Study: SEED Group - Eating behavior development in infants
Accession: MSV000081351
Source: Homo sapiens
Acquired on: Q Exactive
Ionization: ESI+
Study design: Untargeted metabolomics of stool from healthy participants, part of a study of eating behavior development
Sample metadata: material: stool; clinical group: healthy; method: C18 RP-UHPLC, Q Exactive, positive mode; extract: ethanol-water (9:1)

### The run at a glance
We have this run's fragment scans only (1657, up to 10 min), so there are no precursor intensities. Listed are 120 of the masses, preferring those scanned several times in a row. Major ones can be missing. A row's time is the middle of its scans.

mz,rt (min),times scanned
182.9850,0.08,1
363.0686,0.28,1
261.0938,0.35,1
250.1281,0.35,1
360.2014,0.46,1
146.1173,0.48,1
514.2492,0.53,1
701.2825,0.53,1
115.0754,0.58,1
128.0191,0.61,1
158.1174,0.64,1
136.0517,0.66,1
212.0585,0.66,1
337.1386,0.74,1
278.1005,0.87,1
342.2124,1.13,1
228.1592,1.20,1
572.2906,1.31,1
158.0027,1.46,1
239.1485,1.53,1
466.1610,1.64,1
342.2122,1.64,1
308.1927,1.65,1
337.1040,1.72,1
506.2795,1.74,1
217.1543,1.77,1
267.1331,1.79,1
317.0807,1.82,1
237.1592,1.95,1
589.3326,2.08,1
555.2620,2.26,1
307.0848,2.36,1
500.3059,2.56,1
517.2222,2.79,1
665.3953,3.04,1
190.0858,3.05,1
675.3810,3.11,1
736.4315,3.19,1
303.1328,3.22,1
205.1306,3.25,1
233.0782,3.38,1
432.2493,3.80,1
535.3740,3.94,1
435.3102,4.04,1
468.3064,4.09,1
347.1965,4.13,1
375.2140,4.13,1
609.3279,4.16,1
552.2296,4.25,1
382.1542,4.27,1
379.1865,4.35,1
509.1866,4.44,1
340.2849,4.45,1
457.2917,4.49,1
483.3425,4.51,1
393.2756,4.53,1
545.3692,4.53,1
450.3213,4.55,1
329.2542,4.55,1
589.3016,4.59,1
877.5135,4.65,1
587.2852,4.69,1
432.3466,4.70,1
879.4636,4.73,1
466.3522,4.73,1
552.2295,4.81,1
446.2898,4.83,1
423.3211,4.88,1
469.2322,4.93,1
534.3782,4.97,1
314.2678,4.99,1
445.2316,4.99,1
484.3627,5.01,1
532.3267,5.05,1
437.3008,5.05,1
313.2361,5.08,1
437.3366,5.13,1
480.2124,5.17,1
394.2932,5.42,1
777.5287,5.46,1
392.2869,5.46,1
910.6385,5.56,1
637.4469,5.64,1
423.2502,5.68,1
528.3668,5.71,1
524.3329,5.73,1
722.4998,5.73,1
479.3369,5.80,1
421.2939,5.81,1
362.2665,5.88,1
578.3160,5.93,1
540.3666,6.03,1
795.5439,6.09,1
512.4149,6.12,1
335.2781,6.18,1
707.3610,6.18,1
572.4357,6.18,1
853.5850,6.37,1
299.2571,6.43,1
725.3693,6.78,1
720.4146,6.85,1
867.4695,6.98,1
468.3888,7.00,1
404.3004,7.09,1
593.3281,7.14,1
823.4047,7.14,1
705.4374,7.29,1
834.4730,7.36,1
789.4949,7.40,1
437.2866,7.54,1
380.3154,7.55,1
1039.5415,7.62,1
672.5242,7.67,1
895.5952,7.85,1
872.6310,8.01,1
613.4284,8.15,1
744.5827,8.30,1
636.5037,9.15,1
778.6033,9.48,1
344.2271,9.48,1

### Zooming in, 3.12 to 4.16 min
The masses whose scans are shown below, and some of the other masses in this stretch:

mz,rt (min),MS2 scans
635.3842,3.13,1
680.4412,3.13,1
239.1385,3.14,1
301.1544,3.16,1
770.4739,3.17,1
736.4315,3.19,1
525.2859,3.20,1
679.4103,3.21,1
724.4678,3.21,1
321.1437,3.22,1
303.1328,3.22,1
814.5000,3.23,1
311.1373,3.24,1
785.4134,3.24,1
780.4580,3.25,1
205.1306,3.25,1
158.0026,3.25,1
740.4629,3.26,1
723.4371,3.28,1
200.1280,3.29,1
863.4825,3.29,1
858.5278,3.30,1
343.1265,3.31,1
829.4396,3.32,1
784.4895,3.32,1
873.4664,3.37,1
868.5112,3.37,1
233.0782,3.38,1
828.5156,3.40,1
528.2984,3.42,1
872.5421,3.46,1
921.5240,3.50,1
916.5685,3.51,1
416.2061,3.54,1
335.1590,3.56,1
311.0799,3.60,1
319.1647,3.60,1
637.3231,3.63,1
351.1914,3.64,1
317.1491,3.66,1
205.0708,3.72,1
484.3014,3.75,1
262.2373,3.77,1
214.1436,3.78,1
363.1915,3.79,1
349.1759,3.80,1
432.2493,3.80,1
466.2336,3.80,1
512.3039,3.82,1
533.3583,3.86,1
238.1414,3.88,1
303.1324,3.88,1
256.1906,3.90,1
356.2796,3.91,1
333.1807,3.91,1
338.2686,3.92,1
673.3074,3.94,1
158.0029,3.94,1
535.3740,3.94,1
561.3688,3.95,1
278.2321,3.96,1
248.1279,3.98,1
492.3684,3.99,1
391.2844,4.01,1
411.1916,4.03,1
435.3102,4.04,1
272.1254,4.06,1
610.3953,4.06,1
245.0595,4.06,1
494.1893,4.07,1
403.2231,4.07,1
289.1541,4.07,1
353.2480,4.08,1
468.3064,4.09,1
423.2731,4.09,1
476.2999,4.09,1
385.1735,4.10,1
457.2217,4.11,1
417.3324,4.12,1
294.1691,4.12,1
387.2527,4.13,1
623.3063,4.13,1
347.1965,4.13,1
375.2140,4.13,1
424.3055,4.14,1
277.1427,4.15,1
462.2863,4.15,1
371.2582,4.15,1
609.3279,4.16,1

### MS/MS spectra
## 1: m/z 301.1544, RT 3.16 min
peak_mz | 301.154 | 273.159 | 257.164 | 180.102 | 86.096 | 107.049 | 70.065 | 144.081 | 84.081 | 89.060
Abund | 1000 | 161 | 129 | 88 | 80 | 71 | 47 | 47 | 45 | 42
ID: Ion formula probably C17H21N2O3+.
Assigned peaks: 70.065 C4H8N+; 84.081 C5H10N+; 86.096 C5H12N+; 107.049 C7H7O+; 144.081 C10H10N+; 180.102 C10H14NO2+; 257.164 C16H21N2O+ (loss of CO2); 273.159 C16H21N2O2+ (loss of CO); 301.154 precursor

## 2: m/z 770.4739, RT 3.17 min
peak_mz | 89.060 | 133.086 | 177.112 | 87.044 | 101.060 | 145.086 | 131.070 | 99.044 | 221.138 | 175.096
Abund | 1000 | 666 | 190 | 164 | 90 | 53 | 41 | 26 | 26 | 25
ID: C33H72NO18+; most likely C33H68O18 as [M+NH4]+. No structure assigned.
Candidates for C33H68O18 [M+NH4]+, with the chance of each: OCCOCCOCCOCCOCCOCC(COCCOCCOCCOCCOCCO)OCCOCCOCCOCCOCCO: 0.13; other: 0.87
Assigned peaks: 87.044 C4H7O2+; 89.060 C4H9O2+; 101.060 C5H9O2+; 131.070 C6H11O3+; 133.086 C6H13O3+; 145.086 C7H13O3+; 177.112 C8H17O4+

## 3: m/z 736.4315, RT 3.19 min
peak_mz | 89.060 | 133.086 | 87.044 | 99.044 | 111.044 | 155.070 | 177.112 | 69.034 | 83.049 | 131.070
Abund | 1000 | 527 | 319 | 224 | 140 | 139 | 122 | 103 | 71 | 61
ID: C32H66NO17+; most likely C32H62O17 as [M+NH4]+. No structure assigned.
Candidates for C32H62O17 [M+NH4]+, with the chance of each: OCCOCCOCCOCCOCCOCCOCCOC1COC2C(OCCOCCOCCOCCOCCOCCO)COC12 (in silico): 0.12; other: 0.88
Assigned peaks: 69.034 C4H5O+; 83.049 C5H7O+; 87.044 C4H7O2+; 89.060 C4H9O2+; 99.044 C5H7O2+; 111.044 C6H7O2+; 131.070 C6H11O3+; 133.086 C6H13O3+; 155.070 C8H11O3+; 177.112 C8H17O4+

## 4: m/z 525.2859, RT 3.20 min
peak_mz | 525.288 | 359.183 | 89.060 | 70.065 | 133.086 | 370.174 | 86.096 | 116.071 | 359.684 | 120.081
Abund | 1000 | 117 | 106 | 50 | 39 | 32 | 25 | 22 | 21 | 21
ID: By mass alone: 120.081 C8H10N+, 116.071 C5H10NO2+, 89.060 C4H9O2+, 86.096 C5H12N+, 70.065 C4H8N+.

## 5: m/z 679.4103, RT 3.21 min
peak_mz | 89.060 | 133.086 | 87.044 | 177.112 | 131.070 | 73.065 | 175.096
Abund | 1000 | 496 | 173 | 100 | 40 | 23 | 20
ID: Likely HO-PEG15-OH, OCCOCCOCCOCCOCCOCCOCCOCCOCCOCCOCCOCCOCCOCCOCCO (C30H62O16, [M+H]+).
Candidates for C30H62O16 [M+H]+, with the chance of each: HO-PEG15-OH, OCCOCCOCCOCCOCCOCCOCCOCCOCCOCCOCCOCCOCCOCCOCCO: 0.86; other: 0.14
Assigned peaks: 87.044 C4H7O2+; 89.060 C4H9O2+; 131.070 C6H11O3+; 133.086 C6H13O3+; 177.112 C8H17O4+

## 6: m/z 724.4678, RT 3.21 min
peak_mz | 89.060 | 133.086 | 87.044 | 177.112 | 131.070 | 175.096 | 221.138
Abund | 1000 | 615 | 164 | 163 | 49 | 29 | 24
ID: Ion formula probably C32H70NO16+.
Candidates for C32H66O16 [M+NH4]+, with the chance of each: OCCOCCOCCOCCOCCOCCOCCOCCCCOCCOCCOCCOCCOCCOCCOCCO (in silico): 0.11; CCOCCOCCOCCOCCOCCOCCOCCOCCOCCOCCOCCOCCOCCOCCOCCO: 0.04; other: 0.85
Assigned peaks: 87.044 C4H7O2+; 89.060 C4H9O2+; 131.070 C6H11O3+; 133.086 C6H13O3+; 177.112 C8H17O4+

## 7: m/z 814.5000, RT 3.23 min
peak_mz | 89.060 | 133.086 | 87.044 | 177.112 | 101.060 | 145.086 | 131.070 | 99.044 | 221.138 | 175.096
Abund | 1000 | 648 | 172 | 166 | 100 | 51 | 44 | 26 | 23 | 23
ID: C35H76NO19+; most likely C35H72O19 as [M+NH4]+. No structure assigned.
Candidates for C35H72O19 [M+NH4]+, with the chance of each: OCCOCCOCCOCCOCCOCCOCCOCCOCCOCCOCCOCCOCCOCCOCCOCCOCC(O)CO (in silico): 0.08; OCCOCCOCCOCCOCC(COCCOCCOCCO)(COCCOCCOCCOCCO)COCCOCCOCCOCCO: 0.05; other: 0.87
Assigned peaks: 87.044 C4H7O2+; 89.060 C4H9O2+; 101.060 C5H9O2+; 131.070 C6H11O3+; 133.086 C6H13O3+; 145.086 C7H13O3+; 177.112 C8H17O4+

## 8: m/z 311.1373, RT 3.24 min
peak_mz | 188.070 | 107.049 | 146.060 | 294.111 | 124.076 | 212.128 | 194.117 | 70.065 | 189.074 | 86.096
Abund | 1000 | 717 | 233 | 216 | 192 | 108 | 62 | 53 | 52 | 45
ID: Level 3: C18H18N2O3 | [M+H]+ | O=C(O)C(Cc1c[nH]c2ccccc12)NCc1ccccc1O or isomer.
Assigned peaks: 107.049 C7H7O+; 146.060 C9H8NO+; 188.070 C11H10NO2+; 294.111 C18H16NO3+ (loss of NH3)

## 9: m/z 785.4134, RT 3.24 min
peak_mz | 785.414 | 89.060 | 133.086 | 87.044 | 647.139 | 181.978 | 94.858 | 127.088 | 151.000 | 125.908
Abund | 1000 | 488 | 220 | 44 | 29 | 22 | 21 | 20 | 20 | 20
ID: By mass alone: 89.060 C4H9O2+, 87.044 C4H7O2+.

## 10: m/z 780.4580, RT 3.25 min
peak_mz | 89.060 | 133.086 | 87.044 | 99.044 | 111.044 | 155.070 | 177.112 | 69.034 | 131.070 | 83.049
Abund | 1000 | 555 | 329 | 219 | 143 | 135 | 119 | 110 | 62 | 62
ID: By mass alone: 133.086 C6H13O3+, 131.070 C6H11O3+, 111.044 C6H7O2+, 99.044 C5H7O2+, 89.060 C4H9O2+, 87.044 C4H7O2+, 83.049 C5H7O+, 69.034 C4H5O+.

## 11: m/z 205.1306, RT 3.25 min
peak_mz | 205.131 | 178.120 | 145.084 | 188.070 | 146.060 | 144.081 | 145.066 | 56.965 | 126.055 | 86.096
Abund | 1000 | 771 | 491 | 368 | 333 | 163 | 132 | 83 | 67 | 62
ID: Composition C10H18N2NaO+; not identified further. This scan alone may not settle the call.

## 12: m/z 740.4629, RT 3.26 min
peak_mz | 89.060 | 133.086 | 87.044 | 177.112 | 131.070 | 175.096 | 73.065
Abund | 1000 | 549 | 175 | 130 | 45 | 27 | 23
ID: Likely HO-PEG16-OH, OCCOCCOCCOCCOCCOCCOCCOCCOCCOCCOCCOCCOCCOCCOCCOCCO (C32H66O17, [M+NH4]+).
Candidates for C32H66O17 [M+NH4]+, with the chance of each: HO-PEG16-OH, OCCOCCOCCOCCOCCOCCOCCOCCOCCOCCOCCOCCOCCOCCOCCOCCO: 0.84; other: 0.16
Assigned peaks: 87.044 C4H7O2+; 89.060 C4H9O2+; 131.070 C6H11O3+; 133.086 C6H13O3+; 177.112 C8H17O4+

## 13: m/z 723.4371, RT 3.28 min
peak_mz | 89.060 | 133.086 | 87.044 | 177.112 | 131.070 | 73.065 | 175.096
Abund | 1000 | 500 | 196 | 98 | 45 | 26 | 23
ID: Appears at about the same time as scan 12, and the two masses fit one molecule, C32H66O17, as [M+NH4]+ there and [M+H]+ here. C32H66O17, seen as [M+H]+; assigned to HO-PEG16-OH, OCCOCCOCCOCCOCCOCCOCCOCCOCCOCCOCCOCCOCCOCCOCCOCCO. Likely class: Organooxygen compounds.
Candidates for C32H66O17 [M+H]+, with the chance of each: HO-PEG16-OH, OCCOCCOCCOCCOCCOCCOCCOCCOCCOCCOCCOCCOCCOCCOCCOCCO: 0.95; other: 0.05
Assigned peaks: 87.044 C4H7O2+; 89.060 C4H9O2+; 131.070 C6H11O3+; 133.086 C6H13O3+; 177.112 C8H17O4+

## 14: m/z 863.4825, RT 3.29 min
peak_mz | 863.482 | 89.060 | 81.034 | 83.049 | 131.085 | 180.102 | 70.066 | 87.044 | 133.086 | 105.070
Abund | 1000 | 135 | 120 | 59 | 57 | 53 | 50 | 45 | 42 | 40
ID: Ion formula probably C38H72N4NaO16+. This ion alone may not settle the call.
Assigned peaks: 70.066 C4H8N+; 81.034 C5H5O+; 83.049 C5H7O+; 87.044 C4H7O2+; 89.060 C4H9O2+; 105.070 C8H9+; 131.085 C10H11+; 133.086 C6H13O3+; 180.102 C10H14NO2+; 863.482 precursor

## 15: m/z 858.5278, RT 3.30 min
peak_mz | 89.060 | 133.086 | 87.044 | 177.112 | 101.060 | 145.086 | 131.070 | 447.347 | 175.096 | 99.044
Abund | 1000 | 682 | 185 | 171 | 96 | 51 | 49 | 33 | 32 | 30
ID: Ion formula probably C37H80NO20+.
Assigned peaks: 87.044 C4H7O2+; 89.060 C4H9O2+; 101.060 C5H9O2+; 131.070 C6H11O3+; 133.086 C6H13O3+; 145.086 C7H13O3+; 177.112 C8H17O4+

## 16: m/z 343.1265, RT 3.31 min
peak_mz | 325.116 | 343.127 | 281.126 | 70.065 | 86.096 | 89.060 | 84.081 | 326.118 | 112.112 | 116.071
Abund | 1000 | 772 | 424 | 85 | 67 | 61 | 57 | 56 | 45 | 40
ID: Ion formula probably C16H20N2NaO5+. This ion alone may not settle the call.
Assigned peaks: 70.065 C4H8N+; 84.081 C5H10N+; 86.096 C5H12N+; 89.060 C4H9O2+; 112.112 C7H14N+; 281.126 C15H18N2NaO2+ (loss of CH2O3); 325.116 C16H18N2NaO4+ (loss of H2O); 343.127 precursor

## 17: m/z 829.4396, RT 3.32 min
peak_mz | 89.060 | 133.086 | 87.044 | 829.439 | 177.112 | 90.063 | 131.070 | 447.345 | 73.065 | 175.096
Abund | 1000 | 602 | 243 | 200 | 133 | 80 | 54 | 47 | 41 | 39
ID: By mass alone: 133.086 C6H13O3+, 131.070 C6H11O3+, 89.060 C4H9O2+, 87.044 C4H7O2+.

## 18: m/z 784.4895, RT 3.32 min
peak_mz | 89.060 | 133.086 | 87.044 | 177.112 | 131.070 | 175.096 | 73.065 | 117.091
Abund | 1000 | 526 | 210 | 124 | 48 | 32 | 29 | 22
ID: Likely HO-PEG17-OH, OCCOCCOCCOCCOCCOCCOCCOCCOCCOCCOCCOCCOCCOCCOCCOCCOCCO (C34H70O18, [M+NH4]+).
Candidates for C34H70O18 [M+NH4]+, with the chance of each: HO-PEG17-OH, OCCOCCOCCOCCOCCOCCOCCOCCOCCOCCOCCOCCOCCOCCOCCOCCOCCO: 0.87; other: 0.13
Assigned peaks: 87.044 C4H7O2+; 89.060 C4H9O2+; 131.070 C6H11O3+; 133.086 C6H13O3+; 177.112 C8H17O4+

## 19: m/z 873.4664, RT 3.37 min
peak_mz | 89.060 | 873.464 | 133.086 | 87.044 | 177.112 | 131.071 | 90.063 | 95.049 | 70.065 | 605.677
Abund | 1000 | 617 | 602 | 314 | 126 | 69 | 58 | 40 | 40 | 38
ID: By mass alone: 133.086 C6H13O3+, 131.071 C6H11O3+, 89.060 C4H9O2+, 87.044 C4H7O2+.

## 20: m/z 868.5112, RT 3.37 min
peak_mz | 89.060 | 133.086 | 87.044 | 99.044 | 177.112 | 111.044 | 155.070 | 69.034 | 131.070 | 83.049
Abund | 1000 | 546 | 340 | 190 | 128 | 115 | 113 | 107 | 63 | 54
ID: By mass alone: 155.070 C8H11O3+, 133.086 C6H13O3+, 131.070 C6H11O3+, 111.044 C6H7O2+, 99.044 C5H7O2+, 89.060 C4H9O2+, 87.044 C4H7O2+, 83.049 C5H7O+, 69.034 C4H5O+.

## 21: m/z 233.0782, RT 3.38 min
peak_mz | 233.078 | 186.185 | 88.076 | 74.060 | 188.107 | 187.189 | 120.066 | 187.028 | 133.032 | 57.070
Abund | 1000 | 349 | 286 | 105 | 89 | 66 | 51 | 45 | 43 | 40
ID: Ion formula probably C11H14NaO4+. This scan alone may not settle the call.

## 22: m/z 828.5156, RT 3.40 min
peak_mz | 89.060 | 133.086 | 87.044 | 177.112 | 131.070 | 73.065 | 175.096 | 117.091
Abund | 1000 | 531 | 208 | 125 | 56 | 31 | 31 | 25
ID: Likely OCCOCCOCCOCCOCCOCCOCCOCCOCCOCCOCCOCCOCCOCCOCCOCCOCCOCCO (C36H74O19, [M+NH4]+). Likely class: Organooxygen compounds.
Candidates for C36H74O19 [M+NH4]+, with the chance of each: OCCOCCOCCOCCOCCOCCOCCOCCOCCOCCOCCOCCOCCOCCOCCOCCOCCOCCO: 0.70; other: 0.30
Assigned peaks: 87.044 C4H7O2+; 89.060 C4H9O2+; 131.070 C6H11O3+; 133.086 C6H13O3+; 177.112 C8H17O4+

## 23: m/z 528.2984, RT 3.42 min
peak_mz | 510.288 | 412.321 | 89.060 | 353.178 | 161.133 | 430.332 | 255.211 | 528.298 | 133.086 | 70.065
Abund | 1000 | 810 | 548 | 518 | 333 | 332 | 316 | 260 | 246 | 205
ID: C27H46NO7S+; most likely C27H45NO7S as [M+H]+. No structure assigned. This scan alone may not settle the call.
Assigned peaks: 70.065 C4H8N+; 161.133 C12H17+; 255.211 C19H27+; 353.178 C19H29O4S+; 430.332 C27H44NO3+ (loss of H2O4S); 510.288 C27H44NO6S+ (loss of H2O); 528.298 precursor

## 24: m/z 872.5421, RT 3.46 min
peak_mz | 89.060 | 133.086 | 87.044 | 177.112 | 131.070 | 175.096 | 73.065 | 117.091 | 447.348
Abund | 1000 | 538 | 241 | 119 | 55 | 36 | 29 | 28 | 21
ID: Likely OCCOCCOCCOCCOCCOCCOCCOCCOCCOCCOCCOCCOCCOCCOCCOCCOCCOCCOCCO (C38H78O20, [M+NH4]+). Likely class: Organooxygen compounds.
Candidates for C38H78O20 [M+NH4]+, with the chance of each: OCCOCCOCCOCCOCCOCCOCCOCCOCCOCCOCCOCCOCCOCCOCCOCCOCCOCCOCCO: 0.73; other: 0.27
Assigned peaks: 87.044 C4H7O2+; 89.060 C4H9O2+; 131.070 C6H11O3+; 133.086 C6H13O3+; 177.112 C8H17O4+

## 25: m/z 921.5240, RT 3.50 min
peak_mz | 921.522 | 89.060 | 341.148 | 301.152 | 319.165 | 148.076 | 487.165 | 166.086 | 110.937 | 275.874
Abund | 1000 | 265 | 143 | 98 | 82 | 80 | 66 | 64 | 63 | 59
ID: Ion formula probably C40H82NaO21+. This scan alone may not settle the call.

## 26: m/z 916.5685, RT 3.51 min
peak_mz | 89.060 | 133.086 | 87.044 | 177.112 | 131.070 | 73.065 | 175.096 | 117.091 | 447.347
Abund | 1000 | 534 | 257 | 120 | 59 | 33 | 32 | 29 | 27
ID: Likely OCCOCCOCCOCCOCCOCCOCCOCCOCCOCCOCCOCCOCCOCCOCCOCCOCCOCCOCCOCCO (C40H82O21, [M+NH4]+). Likely class: Organooxygen compounds.
Candidates for C40H82O21 [M+NH4]+, with the chance of each: OCCOCCOCCOCCOCCOCCOCCOCCOCCOCCOCCOCCOCCOCCOCCOCCOCCOCCOCCOCCO: 0.77; other: 0.23
Assigned peaks: 87.044 C4H7O2+; 89.060 C4H9O2+; 131.070 C6H11O3+; 133.086 C6H13O3+; 177.112 C8H17O4+

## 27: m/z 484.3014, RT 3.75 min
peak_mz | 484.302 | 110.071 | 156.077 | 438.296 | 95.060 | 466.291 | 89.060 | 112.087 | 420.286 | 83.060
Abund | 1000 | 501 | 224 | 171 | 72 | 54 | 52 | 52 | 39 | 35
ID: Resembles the [M+H]+ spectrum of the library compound (CCCCCCCCCCCC(=O)NC(Cc1c[nH]cn1)C(=O)O, m/z 338.2438); the precursor differs by +C6H10O4. 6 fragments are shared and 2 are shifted. Formula C24H41N3O7, [M+H]+. The formula is firmer than the structure.
Assigned peaks: 83.060 C4H7N2+; 95.060 C5H7N2+; 110.071 C5H8N3+; 112.087 C5H10N3+; 156.077 C6H10N3O2+; 438.296 C23H40N3O5+ (loss of CH2O2); 466.291 C24H40N3O6+ (loss of H2O); 484.302 precursor

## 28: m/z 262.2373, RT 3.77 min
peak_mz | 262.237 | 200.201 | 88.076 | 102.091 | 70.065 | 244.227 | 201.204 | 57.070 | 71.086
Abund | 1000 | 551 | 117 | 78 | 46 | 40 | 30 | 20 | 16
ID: Likely 2-[2-(2-hydroxyethoxy)ethyl-octylamino]ethanol, CCCCCCCCN(CCO)CCOCCO (C14H31NO3, [M+H]+).
Candidates for C14H31NO3 [M+H]+, with the chance of each: 2-[2-(2-hydroxyethoxy)ethyl-octylamino]ethanol, CCCCCCCCN(CCO)CCOCCO: 0.70; other: 0.30
Assigned peaks: 70.065 C4H8N+; 88.076 C4H10NO+; 102.091 C5H12NO+; 200.201 C12H26NO+ (loss of C2H6O2); 244.227 C14H30NO2+ (loss of H2O); 262.237 precursor

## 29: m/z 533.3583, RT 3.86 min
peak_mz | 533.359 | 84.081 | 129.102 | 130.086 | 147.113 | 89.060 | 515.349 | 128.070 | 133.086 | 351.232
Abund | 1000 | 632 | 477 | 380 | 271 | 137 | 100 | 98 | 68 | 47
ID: Level 3: related to the [M+H]+ ion of Lys-bMCA, CC(CCC(=O)NC(CCCCN)C(=O)O)C1CCC2C3C(O)C(O)C4CC(O)CCC4(C)C3CCC12C, with -H4 (-4.0313 Da). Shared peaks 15, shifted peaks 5. Formula C30H48N2O6, [M+H]+. The formula is firmer than the structure.
Assigned peaks: 84.081 C5H10N+; 128.070 C6H10NO2+; 129.102 C6H13N2O+; 130.086 C6H12NO2+; 147.113 C6H15N2O2+; 515.349 C30H47N2O5+ (loss of H2O); 533.359 precursor

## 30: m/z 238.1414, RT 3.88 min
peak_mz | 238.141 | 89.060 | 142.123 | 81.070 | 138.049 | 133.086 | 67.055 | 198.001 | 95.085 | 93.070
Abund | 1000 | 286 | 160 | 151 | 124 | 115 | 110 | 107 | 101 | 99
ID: C11H21NNaO3+; most likely C11H21NO3 as [M+Na]+. No structure assigned. This ion alone may not settle the call.
Assigned peaks: 67.055 C5H7+; 81.070 C6H9+; 93.070 C7H9+; 95.085 C7H11+; 142.123 C8H16NO+ (loss of C3H5NaO2); 238.141 precursor

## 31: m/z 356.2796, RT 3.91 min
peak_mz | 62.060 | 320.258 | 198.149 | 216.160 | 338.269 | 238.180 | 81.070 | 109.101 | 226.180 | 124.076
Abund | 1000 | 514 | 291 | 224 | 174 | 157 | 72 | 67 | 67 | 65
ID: C20H38NO4+; most likely C20H37NO4 as [M+H]+. No structure assigned.
Assigned peaks: 62.060 C2H8NO+; 81.070 C6H9+; 109.101 C8H13+; 124.076 C7H10NO+; 198.149 C11H20NO2+; 216.160 C11H22NO3+; 226.180 C13H24NO2+; 238.180 C14H24NO2+; 320.258 C20H34NO2+ (loss of 2 H2O); 338.269 C20H36NO3+ (loss of H2O)

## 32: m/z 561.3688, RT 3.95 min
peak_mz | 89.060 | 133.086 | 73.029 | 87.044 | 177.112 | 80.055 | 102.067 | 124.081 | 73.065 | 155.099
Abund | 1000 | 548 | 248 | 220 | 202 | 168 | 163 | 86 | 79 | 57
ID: By mass alone: 133.086 C6H13O3+, 89.060 C4H9O2+, 87.044 C4H7O2+, 73.065 C4H9O+, 73.029 C3H5O2+.

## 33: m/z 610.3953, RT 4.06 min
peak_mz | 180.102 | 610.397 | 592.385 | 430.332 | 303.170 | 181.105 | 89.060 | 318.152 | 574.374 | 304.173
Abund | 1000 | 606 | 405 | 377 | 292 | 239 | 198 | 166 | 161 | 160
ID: C33H56NO9+; most likely C33H55NO9 as [M+H]+. No structure assigned.
Assigned peaks: 180.102 C10H14NO2+; 430.332 C27H44NO3+; 574.374 C33H52NO7+ (loss of 2 H2O); 592.385 C33H54NO8+ (loss of H2O); 610.397 precursor

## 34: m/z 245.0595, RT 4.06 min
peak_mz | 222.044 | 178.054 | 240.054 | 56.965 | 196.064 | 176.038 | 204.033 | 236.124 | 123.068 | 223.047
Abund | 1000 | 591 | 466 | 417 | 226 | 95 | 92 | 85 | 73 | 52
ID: Reads as calcium adduct ion (CaC11H13N2O2+).

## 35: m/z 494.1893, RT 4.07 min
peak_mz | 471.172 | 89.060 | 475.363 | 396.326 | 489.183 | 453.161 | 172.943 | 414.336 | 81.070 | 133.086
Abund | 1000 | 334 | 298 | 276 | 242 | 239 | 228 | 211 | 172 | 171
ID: By mass alone: 133.086 C6H13O3+, 89.060 C4H9O2+, 81.070 C6H9+.

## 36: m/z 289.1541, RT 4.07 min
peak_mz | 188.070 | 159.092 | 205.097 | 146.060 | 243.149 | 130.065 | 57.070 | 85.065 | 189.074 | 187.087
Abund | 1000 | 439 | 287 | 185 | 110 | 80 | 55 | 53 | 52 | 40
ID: Neutral formula C16H20N2O3 ([M+H]+); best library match Trp-C5:0, SMILES CCCCC(=O)NC(Cc1c[nH]c2ccccc12)C(=O)O.
Assigned peaks: 57.070 C4H9+; 85.065 C5H9O+; 130.065 C9H8N+ indolylmethyl (quinolinium); 146.060 C9H8NO+; 159.092 C10H11N2+ tryptophan immonium; 187.087 C11H11N2O+; 188.070 C11H10NO2+; 205.097 C11H13N2O2+ (loss of C5H8O); 243.149 C15H19N2O+ (loss of CH2O2)

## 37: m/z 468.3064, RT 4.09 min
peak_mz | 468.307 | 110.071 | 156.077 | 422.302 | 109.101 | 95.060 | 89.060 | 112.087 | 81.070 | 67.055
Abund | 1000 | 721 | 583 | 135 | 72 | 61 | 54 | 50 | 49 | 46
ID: C24H42N3O6+; most likely C24H41N3O6 as [M+H]+. No structure assigned.
Assigned peaks: 67.055 C5H7+; 81.070 C6H9+; 95.060 C5H7N2+; 109.101 C8H13+; 110.071 C5H8N3+; 112.087 C5H10N3+; 156.077 C6H10N3O2+; 422.302 C23H40N3O4+ (loss of CH2O2); 468.307 precursor

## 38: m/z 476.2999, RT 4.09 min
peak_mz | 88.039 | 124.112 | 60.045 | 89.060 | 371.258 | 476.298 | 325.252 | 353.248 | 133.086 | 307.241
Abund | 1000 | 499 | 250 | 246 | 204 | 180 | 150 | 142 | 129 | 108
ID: C27H42NO6+; most likely C27H41NO6 as [M+H]+. No structure assigned.
Assigned peaks: 60.045 C2H6NO+; 88.039 C3H6NO2+; 124.112 C8H14N+; 307.241 C23H31+; 325.252 C23H33O+; 353.248 C24H33O2+; 371.258 C24H35O3+; 476.298 precursor

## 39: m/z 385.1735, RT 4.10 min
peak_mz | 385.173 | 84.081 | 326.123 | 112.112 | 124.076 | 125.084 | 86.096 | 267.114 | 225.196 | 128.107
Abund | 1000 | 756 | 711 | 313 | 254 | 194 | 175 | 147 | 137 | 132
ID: By mass alone: 128.107 C7H14NO+, 124.076 C7H10NO+, 112.112 C7H14N+, 86.096 C5H12N+, 84.081 C5H10N+.

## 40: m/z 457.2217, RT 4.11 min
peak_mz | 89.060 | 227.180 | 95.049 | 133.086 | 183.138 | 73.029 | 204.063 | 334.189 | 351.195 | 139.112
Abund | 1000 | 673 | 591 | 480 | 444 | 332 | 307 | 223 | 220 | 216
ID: By mass alone: 139.112 C9H15O+, 133.086 C6H13O3+, 95.049 C6H7O+, 89.060 C4H9O2+, 73.029 C3H5O2+.

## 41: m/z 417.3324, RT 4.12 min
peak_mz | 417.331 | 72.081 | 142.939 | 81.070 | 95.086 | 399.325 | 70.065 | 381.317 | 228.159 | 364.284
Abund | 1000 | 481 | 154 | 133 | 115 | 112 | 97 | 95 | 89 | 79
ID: C22H45N2O5+; most likely C22H44N2O5 as [M+H]+. No structure assigned.
Assigned peaks: 70.065 C4H8N+; 72.081 C4H10N+; 81.070 C6H9+; 95.086 C7H11+; 228.159 C12H22NO3+; 364.284 C22H38NO3+ (loss of 2 H2O + NH3); 417.331 precursor

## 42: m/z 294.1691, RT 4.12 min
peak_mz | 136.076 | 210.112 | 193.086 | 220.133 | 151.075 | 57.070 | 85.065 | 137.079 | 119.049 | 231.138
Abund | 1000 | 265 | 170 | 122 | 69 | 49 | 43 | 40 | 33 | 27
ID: Composition C16H24NO4+; not identified further.
Assigned peaks: 57.070 C4H9+; 85.065 C5H9O+; 136.076 C8H10NO+; 151.075 C9H11O2+; 193.086 C11H13O3+; 210.112 C11H16NO3+ (loss of C5H8O); 220.133 C13H18NO2+ (loss of C3H6O2)

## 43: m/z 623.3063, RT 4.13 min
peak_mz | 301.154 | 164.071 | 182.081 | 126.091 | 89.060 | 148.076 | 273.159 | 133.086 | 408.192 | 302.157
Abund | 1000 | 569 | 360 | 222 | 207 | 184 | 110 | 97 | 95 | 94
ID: C33H43N4O8+; most likely C33H42N4O8 as [M+H]+. No structure assigned. Likely class: Tetrapyrroles and derivatives.
Assigned peaks: 126.091 C7H12NO+; 148.076 C9H10NO+; 164.071 C9H10NO2+; 182.081 C9H12NO3+; 273.159 C16H21N2O2+; 301.154 C17H21N2O3+; 408.192 C23H26N3O4+

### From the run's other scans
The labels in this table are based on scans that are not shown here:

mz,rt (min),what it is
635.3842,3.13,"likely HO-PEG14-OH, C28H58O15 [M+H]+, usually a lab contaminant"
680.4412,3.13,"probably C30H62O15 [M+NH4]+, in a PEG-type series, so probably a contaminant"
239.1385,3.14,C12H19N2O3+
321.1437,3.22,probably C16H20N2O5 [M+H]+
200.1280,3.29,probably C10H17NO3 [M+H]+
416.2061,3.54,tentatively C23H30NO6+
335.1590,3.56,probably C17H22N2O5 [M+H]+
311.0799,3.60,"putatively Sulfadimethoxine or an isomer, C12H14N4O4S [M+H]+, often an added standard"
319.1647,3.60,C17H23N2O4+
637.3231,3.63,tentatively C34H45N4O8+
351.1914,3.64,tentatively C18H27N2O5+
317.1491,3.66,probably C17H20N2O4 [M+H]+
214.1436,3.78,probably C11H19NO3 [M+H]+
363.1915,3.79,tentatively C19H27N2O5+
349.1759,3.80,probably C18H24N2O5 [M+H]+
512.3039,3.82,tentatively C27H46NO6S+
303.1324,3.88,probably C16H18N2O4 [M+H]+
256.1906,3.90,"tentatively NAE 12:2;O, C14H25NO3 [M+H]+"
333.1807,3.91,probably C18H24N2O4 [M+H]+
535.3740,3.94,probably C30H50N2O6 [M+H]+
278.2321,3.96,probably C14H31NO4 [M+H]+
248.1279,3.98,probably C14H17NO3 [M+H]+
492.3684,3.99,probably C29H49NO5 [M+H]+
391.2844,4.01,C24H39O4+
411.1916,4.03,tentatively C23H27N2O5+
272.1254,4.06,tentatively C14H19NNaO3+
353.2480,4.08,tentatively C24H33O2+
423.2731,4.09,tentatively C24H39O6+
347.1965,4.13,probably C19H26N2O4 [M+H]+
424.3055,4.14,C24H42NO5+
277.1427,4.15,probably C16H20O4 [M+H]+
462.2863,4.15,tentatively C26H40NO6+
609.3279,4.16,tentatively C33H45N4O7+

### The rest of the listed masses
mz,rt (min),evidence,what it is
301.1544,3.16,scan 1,tentatively C17H21N2O3+
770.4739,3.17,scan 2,"probably C33H68O18 [M+NH4]+, in a PEG-type series, so probably a contaminant"
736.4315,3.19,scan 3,"probably C32H62O17 [M+NH4]+, in a PEG-type series, so probably a contaminant"
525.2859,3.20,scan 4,unknown
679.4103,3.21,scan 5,"likely HO-PEG15-OH, C30H62O16 [M+H]+, usually a lab contaminant"
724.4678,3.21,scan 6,"tentatively C32H70NO16+, in a PEG-type series, so probably a contaminant"
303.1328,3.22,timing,probably [M+H-H2O]+ of the molecule that gives 321.1437 (C16H20N2O5)
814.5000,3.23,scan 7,"probably C35H72O19 [M+NH4]+, in a PEG-type series, so probably a contaminant"
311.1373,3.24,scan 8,"tentatively O=C(O)C(Cc1c[nH]c2ccccc12)NCc1ccccc1O or an isomer, C18H18N2O3 [M+H]+"
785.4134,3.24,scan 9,unknown
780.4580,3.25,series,"likely an ethoxylated polymer, one of a series 44.026 Da apart in neutral mass"
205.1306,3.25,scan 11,probably C10H18N2NaO+
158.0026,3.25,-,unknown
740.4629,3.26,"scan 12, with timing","probably [M+NH4]+ of the molecule that gives 723.4371 (HO-PEG16-OH), usually a lab contaminant"
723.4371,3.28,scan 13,"HO-PEG16-OH, C32H66O17 [M+H]+, usually a lab contaminant"
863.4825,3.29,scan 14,tentatively C38H72N4NaO16+
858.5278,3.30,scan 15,"tentatively C37H80NO20+, in a PEG-type series, so probably a contaminant"
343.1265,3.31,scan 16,tentatively C16H20N2NaO5+
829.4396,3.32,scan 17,unknown
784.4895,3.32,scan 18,"likely HO-PEG17-OH, C34H70O18 [M+NH4]+, usually a lab contaminant"
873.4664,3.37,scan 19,unknown
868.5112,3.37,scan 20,unknown
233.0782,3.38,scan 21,tentatively C11H14NaO4+
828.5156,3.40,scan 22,"likely OCCOCCOCCOCCOCCOCCOCCOCCOCCOCCOCCOCCOCCOCCOCCOCCOCCOCCO, C36H74O19 [M+NH4]+, usually a lab contaminant"
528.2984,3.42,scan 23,probably C27H45NO7S [M+H]+
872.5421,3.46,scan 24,"likely OCCOCCOCCOCCOCCOCCOCCOCCOCCOCCOCCOCCOCCOCCOCCOCCOCCOCCOCCO, C38H78O20 [M+NH4]+, usually a lab contaminant"
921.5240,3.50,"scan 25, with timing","probably [M+Na]+ of the molecule that gives 916.5685 (C40H82O21), usually a lab contaminant"
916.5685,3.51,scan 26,"likely OCCOCCOCCOCCOCCOCCOCCOCCOCCOCCOCCOCCOCCOCCOCCOCCOCCOCCOCCOCCO, C40H82O21 [M+NH4]+, usually a lab contaminant"
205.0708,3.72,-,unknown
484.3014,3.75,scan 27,probably C24H41N3O7 [M+H]+
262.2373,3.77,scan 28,"likely 2-[2-(2-hydroxyethoxy)ethyl-octylamino]ethanol, C14H31NO3 [M+H]+, usually a lab contaminant"
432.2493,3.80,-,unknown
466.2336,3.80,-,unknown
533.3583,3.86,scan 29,probably C30H48N2O6 [M+H]+
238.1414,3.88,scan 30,probably C11H21NO3 [M+Na]+
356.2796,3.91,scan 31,probably C20H37NO4 [M+H]+
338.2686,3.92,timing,probably [M+H-H2O]+ of the molecule that gives 356.2796 (C20H37NO4)
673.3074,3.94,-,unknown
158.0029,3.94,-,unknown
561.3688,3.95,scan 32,unknown
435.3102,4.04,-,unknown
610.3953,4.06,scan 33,probably C33H55NO9 [M+H]+
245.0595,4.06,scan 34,probably a calcium adduct ion
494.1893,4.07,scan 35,unknown
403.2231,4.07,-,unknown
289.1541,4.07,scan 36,"putatively Trp-C5:0, C16H20N2O3 [M+H]+"
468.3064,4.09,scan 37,probably C24H41N3O6 [M+H]+
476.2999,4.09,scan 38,probably C27H41NO6 [M+H]+
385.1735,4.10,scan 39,unknown
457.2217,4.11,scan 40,unknown
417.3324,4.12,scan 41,probably C22H44N2O5 [M+H]+
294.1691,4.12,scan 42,C16H24NO4+
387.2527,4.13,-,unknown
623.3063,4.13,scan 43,probably C33H42N4O8 [M+H]+
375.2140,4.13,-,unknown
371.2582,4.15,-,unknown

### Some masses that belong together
- At 3.22 min, 2 masses probably come from one molecule, C16H20N2O5: 321.1437 [M+H]+ and 303.1328 [M+H-H2O]+.
- At 3.28 min, 2 masses probably come from one molecule, HO-PEG16-OH (C32H66O17), usually a lab contaminant: 723.4371 [M+H]+ and 740.4629 [M+NH4]+.
- At 3.51 min, 2 masses probably come from one molecule, likely OCCOCCOCCOCCOCCOCCOCCOCCOCCOCCOCCOCCOCCOCCOCCOCCOCCOCCOCCOCCO (C40H82O21), usually a lab contaminant: 916.5685 [M+NH4]+ and 921.5240 [M+Na]+.
- At 3.91 min, 2 masses probably come from one molecule, C20H37NO4: 356.2796 [M+H]+ and 338.2686 [M+H-H2O]+.